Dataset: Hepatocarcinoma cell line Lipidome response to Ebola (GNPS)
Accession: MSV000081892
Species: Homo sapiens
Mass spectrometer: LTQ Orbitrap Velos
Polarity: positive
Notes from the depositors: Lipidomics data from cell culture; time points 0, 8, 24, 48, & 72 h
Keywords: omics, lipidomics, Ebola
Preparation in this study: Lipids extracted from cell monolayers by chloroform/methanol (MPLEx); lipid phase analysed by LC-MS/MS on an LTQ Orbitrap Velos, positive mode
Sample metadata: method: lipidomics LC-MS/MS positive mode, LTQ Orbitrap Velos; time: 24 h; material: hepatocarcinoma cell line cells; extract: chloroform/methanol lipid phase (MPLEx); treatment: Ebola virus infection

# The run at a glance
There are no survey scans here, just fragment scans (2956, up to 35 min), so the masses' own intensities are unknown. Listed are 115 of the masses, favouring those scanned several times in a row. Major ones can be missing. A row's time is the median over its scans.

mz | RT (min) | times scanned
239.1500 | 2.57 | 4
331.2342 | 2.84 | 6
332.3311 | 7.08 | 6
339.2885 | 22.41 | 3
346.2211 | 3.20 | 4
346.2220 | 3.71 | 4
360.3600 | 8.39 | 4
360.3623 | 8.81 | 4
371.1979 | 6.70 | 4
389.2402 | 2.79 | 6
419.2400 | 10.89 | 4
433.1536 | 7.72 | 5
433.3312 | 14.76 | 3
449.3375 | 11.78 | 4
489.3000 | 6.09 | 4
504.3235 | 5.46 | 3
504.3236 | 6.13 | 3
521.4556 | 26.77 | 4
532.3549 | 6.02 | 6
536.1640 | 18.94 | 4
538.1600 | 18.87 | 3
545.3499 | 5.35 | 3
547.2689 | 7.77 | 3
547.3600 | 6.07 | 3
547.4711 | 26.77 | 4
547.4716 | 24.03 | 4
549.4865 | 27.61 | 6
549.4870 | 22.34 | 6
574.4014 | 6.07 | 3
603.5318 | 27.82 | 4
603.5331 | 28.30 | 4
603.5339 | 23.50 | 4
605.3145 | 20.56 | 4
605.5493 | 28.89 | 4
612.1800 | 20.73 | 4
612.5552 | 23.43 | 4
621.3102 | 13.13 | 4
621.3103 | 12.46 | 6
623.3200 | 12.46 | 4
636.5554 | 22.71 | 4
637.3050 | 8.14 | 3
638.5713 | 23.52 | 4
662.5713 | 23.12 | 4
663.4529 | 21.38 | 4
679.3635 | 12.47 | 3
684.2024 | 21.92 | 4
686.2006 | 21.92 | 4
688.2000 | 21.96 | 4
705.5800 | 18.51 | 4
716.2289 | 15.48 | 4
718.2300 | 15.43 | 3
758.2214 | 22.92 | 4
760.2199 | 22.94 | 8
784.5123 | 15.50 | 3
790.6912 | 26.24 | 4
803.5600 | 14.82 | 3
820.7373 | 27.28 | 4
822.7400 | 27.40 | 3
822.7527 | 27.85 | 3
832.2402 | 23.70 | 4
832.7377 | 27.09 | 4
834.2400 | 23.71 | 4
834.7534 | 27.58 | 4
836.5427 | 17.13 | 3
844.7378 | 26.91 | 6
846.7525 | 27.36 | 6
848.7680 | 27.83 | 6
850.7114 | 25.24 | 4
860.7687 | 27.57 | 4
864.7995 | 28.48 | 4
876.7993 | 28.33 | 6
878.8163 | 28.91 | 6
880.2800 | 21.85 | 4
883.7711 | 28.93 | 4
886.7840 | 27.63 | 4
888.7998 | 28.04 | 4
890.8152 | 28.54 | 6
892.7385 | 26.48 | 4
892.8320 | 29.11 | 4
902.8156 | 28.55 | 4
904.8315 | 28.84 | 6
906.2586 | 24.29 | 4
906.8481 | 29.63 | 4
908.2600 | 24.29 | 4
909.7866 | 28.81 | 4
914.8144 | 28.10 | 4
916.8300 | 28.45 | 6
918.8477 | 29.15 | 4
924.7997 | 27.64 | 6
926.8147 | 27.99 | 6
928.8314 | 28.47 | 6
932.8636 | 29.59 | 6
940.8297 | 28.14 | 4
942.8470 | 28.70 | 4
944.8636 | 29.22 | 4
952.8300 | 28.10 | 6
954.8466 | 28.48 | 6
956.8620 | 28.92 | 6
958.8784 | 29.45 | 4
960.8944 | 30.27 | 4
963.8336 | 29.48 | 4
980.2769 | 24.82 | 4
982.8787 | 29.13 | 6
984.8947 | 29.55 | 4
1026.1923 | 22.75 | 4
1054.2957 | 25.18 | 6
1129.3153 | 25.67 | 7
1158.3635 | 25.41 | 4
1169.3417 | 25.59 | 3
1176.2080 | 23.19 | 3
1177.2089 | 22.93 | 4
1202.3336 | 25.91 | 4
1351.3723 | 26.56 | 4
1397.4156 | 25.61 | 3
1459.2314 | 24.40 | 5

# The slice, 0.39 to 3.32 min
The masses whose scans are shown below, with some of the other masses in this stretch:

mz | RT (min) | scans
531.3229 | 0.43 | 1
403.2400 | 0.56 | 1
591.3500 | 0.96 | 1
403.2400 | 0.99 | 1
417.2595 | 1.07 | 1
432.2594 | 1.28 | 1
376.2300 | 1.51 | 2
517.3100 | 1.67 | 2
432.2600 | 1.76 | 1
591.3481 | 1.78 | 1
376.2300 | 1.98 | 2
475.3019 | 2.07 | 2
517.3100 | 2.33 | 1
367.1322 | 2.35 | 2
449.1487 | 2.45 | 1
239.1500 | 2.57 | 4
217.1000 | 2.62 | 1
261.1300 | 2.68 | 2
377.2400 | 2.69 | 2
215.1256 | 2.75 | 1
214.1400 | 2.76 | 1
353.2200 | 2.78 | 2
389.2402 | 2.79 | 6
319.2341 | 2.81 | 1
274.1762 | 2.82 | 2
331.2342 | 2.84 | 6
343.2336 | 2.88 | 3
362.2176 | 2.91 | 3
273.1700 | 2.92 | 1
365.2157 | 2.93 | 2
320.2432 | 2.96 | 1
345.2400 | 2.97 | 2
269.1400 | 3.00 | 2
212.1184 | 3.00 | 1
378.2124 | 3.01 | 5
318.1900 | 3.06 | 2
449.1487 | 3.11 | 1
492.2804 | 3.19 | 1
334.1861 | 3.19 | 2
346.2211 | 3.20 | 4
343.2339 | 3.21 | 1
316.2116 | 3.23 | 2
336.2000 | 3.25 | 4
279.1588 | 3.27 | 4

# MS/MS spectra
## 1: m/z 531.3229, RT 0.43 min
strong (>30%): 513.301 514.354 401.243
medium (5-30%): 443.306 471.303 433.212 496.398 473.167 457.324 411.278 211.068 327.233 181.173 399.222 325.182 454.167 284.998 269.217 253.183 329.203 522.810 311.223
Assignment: Precursor loses C2H4O2 to 471.303, C2H2O3 to 457.324.

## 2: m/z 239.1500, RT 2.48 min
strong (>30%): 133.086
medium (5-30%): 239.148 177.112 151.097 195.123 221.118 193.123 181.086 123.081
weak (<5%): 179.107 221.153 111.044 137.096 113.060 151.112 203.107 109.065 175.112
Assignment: Likely pentaethylene glycol, OCCOCCOCCOCCOCCO (C10H22O6, [M+H]+). (p = 0.89). Class: Organooxygen compounds.
Possible structures for C10H22O6 [M+H]+ (probability): pentaethylene glycol, OCCOCCOCCOCCOCCO (0.89) | other (0.11)
Fragment ions: m/z 239.148 precursor | m/z 195.123 C8H19O5+ (C2H4O lost) | m/z 177.112 C8H17O4+ (piece *CCOCCOCCOCCO) | m/z 151.097 C6H15O4+ (piece *OCCOCCOCCO) | m/z 133.086 C6H13O3+ (piece *CCOCCOCCO) | m/z 123.081 C8H11O+

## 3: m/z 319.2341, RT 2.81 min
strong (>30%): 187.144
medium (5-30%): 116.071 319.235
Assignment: C14H31N4O4+; most likely C14H30N4O4 as [M+H]+. No structure assigned. (p = 0.86).
Possible structures for C14H30N4O4 [M+H]+ (probability): COC(=O)NCCCNCCCCNCCCNC(=O)OC (in silico) (0.20) | other (0.80)
Fragment ions: m/z 319.235 precursor | m/z 187.144 C9H19N2O2+ | m/z 116.071 C5H10NO2+

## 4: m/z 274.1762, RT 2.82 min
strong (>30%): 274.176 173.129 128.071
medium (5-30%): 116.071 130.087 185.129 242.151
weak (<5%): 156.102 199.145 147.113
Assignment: Ion formula probably C12H24N3O4+. (p = 0.80).
Fragment ions: m/z 274.176 precursor | m/z 242.151 C11H20N3O3+ (CH4O lost) | m/z 185.129 C9H17N2O2+ (C3H7NO2 lost) | m/z 173.129 C8H17N2O2+ | m/z 156.102 C8H14NO2+ | m/z 130.087 C6H12NO2+ | m/z 128.071 C6H10NO2+ | m/z 116.071 C5H10NO2+

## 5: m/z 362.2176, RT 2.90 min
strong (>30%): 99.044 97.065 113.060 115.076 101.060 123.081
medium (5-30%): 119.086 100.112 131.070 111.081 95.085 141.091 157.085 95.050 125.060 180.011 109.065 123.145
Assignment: Ion formula C17H32NO7+; adduct and structure open. (p = 0.97).
Fragment ions: m/z 157.085 C8H13O3+ | m/z 141.091 C8H13O2+ | m/z 131.070 C6H11O3+ | m/z 125.060 C7H9O2+ | m/z 123.081 C8H11O+ | m/z 119.086 C9H11+ | m/z 115.076 C6H11O2+ | m/z 113.060 C6H9O2+ | m/z 111.081 C7H11O+ | m/z 109.065 C7H9O+ | m/z 101.060 C5H9O2+ | m/z 99.044 C5H7O2+ | m/z 97.065 C6H9O+ | m/z 95.085 C7H11+ | m/z 95.050 C6H7O+

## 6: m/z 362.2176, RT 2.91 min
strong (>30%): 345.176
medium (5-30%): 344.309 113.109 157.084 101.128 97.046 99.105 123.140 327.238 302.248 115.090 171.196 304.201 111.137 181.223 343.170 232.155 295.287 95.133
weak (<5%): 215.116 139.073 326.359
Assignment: Ion formula C17H32NO7+; adduct and structure open. This scan alone may not settle the call.

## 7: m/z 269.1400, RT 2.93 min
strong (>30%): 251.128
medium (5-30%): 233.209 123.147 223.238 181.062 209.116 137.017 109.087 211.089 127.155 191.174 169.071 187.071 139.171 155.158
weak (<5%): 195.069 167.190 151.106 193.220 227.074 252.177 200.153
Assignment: Formula candidates: C15H17N4O+, score 0.23.

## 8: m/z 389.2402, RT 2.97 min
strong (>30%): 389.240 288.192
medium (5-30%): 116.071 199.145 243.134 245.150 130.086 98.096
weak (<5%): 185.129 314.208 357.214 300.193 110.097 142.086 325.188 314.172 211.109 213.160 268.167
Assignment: Low-mass fragments fit 130.086 C6H12NO2+, 116.071 C5H10NO2+, 98.096 C6H12N+.

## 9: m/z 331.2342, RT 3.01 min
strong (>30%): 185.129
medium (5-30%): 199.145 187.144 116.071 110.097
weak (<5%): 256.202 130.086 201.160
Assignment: Low-mass fragments fit 116.071 C5H10NO2+, 110.097 C7H12N+. Formula candidates: C15H31N4O4+, score 0.22.

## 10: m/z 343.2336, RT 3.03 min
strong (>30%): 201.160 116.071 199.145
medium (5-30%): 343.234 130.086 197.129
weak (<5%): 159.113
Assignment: Formula candidates: C16H31N4O4+, score 0.81. Top candidate: [M+H]+ of C16H30N4O4. If C16H31N4O4+: assigned product ions: 201.160 C10H21N2O2+, 199.145 C10H19N2O2+, 197.129 C10H17N2O2+, 130.086 C6H12NO2+, 116.071 C5H10NO2+.

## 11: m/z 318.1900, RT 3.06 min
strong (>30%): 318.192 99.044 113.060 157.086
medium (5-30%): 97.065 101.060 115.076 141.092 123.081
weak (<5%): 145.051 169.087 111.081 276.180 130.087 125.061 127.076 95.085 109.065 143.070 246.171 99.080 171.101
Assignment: C15H28NO6+; most likely C15H24O6 as [M+NH4]+. No structure assigned. (p = 0.92).
Fragment ions: m/z 318.192 precursor | m/z 157.086 C8H13O3+ | m/z 145.051 C6H9O4+ | m/z 143.070 C7H11O3+ | m/z 141.092 C8H13O2+ | m/z 127.076 C7H11O2+ | m/z 125.061 C7H9O2+ | m/z 123.081 C8H11O+ | m/z 115.076 C6H11O2+ | m/z 113.060 C6H9O2+ | m/z 111.081 C7H11O+ | m/z 109.065 C7H9O+ | m/z 101.060 C5H9O2+ | m/z 99.044 C5H7O2+ | m/z 97.065 C6H9O+ | m/z 95.085 C7H11+

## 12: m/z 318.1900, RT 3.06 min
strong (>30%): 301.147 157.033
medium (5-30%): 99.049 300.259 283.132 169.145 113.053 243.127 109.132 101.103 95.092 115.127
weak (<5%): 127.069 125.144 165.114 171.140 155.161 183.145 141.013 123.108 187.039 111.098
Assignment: Ion formula C15H28NO6+; adduct and structure open. This scan alone may not settle the call. Much of the strong signal is not assigned to this ion.

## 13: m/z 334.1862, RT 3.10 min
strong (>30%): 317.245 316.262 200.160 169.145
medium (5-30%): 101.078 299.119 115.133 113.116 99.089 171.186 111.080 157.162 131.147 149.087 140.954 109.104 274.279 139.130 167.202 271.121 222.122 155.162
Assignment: Ion formula probably C15H28NO7+. This scan alone may not settle the call. Much of the strong signal is not assigned to this ion.

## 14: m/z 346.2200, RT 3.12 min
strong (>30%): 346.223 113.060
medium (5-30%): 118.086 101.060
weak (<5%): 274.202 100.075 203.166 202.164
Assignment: Low-mass fragments fit 118.086 C5H12NO2+, 113.060 C6H9O2+, 101.060 C5H9O2+. Formula candidates: C15H33NNaO6+, score 0.18.

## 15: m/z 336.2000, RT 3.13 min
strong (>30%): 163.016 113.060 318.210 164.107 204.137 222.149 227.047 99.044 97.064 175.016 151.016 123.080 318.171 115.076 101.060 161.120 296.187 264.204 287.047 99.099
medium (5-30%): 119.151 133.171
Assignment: Ion formula probably C15H30NO7+. This ion alone may not settle the call.

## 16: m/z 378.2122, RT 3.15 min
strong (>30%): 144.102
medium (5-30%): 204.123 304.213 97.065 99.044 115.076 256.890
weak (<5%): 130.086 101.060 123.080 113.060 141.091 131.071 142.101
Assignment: Precursor loses C2H2O3 to 304.213. Formula candidates: C17H32NO8+, score 0.89. If C17H32NO8+: peaks explained: 304.213 C15H30NO5+, 204.123 C9H18NO4+, 115.076 C6H11O2+, 99.044 C5H7O2+, 97.065 C6H9O+.

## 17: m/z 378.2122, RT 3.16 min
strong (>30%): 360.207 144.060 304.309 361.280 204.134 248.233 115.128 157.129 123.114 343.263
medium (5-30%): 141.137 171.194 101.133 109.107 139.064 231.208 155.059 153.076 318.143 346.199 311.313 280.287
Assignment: Low-mass fragments fit 101.133 C7H17+.

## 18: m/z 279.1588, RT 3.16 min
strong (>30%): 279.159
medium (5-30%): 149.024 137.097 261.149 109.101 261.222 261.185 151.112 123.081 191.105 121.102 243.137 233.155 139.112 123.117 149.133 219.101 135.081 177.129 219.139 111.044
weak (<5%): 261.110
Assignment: Ion formula C16H23O4+; adduct and structure open. (p = 1.00).
Fragment ions: m/z 279.159 precursor | m/z 261.149 C16H21O3+ (H2O lost) | m/z 243.137 C16H19O2+ (2 H2O lost) | m/z 219.139 C14H19O2+ (C2H4O2 lost) | m/z 219.101 C13H15O3+ (C3H8O lost) | m/z 151.112 C10H15O+ | m/z 149.133 C11H17+ | m/z 149.024 C8H5O3+ | m/z 139.112 C9H15O+ | m/z 137.097 C9H13O+ | m/z 135.081 C9H11O+ | m/z 123.117 C9H15+ | m/z 123.081 C8H11O+ | m/z 121.102 C9H13+ | m/z 111.044 C6H7O2+ | m/z 109.101 C8H13+

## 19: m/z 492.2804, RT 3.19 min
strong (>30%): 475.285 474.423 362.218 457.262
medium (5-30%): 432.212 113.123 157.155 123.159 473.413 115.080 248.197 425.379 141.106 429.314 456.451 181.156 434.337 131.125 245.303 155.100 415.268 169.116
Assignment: Ion formula probably C23H42NO10+. This scan alone may not settle the call. Much of the strong signal is not assigned to this ion.

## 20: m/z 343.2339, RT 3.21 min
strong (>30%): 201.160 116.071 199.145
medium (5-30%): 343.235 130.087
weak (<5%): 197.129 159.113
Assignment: Formula candidates: C16H31N4O4+, score 0.67. Top candidate: [M+H]+ of C16H30N4O4. If C16H31N4O4+: peaks explained: 201.160 C10H21N2O2+, 199.145 C10H19N2O2+, 197.129 C10H17N2O2+, 130.087 C6H12NO2+, 116.071 C5H10NO2+.

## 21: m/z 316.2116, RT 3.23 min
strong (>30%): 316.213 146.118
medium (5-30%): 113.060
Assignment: Ion formula probably C16H30NO5+. (p = 0.64).
Fragment ions: m/z 316.213 precursor | m/z 146.118 C7H16NO2+ | m/z 113.060 C6H9O2+

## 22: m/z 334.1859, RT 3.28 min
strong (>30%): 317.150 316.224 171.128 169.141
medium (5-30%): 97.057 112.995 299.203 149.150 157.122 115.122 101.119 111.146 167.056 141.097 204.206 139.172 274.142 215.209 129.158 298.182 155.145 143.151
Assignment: Low-mass fragments fit 167.056 C6H7N4O2+, 157.122 C9H17O2+.

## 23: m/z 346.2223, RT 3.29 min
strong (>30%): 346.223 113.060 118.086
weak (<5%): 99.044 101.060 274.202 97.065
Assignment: Ion formula C17H32NO6+; adduct and structure open. (p = 0.98).
Fragment ions: m/z 346.223 precursor | m/z 113.060 C6H9O2+

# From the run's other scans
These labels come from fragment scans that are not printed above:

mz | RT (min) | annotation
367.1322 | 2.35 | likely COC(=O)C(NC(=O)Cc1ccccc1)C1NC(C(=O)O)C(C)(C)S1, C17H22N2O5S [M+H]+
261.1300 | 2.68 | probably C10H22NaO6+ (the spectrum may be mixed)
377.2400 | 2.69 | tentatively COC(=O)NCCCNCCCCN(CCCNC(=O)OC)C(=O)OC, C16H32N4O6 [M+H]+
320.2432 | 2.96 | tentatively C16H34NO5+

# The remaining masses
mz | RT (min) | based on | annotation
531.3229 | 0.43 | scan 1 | unlabelled
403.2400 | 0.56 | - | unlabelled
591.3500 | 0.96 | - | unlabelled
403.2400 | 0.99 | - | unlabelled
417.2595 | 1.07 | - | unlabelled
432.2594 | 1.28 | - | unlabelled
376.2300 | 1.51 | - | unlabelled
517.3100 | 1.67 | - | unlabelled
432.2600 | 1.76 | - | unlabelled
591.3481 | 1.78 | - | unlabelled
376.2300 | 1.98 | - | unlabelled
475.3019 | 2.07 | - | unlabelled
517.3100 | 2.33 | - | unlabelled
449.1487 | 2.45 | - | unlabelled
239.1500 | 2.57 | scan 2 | likely pentaethylene glycol, C10H22O6 [M+H]+, usually a lab contaminant
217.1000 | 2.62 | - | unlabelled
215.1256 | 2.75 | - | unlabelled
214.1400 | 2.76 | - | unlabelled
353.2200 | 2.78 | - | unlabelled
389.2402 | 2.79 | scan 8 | unlabelled
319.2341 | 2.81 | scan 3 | probably C14H30N4O4 [M+H]+
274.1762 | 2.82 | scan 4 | tentatively C12H24N3O4+
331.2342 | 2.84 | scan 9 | unlabelled
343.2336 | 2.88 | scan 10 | unlabelled
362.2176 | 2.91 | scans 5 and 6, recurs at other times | C17H32NO7+ (perhaps background, or a peak's tail)
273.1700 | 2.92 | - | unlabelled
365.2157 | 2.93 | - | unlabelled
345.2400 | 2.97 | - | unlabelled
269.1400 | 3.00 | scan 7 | unlabelled
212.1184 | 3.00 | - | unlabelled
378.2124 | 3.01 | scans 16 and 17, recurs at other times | unlabelled (perhaps background, or a peak's tail)
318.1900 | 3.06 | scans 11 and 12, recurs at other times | probably C15H24O6 [M+NH4]+ (perhaps background, or a peak's tail)
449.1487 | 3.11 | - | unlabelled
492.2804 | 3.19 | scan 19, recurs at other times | tentatively C23H42NO10+ (the spectrum may be mixed) (perhaps background, or a peak's tail)
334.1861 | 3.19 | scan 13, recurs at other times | tentatively C15H28NO7+ (the spectrum may be mixed) (perhaps background, or a peak's tail)
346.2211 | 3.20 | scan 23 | C17H32NO6+
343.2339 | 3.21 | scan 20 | unlabelled
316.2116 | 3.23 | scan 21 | tentatively C16H30NO5+
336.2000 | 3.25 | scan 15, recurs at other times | tentatively C15H30NO7+ (perhaps background, or a peak's tail)
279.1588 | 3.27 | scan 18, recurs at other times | C16H23O4+ (perhaps background, or a peak's tail)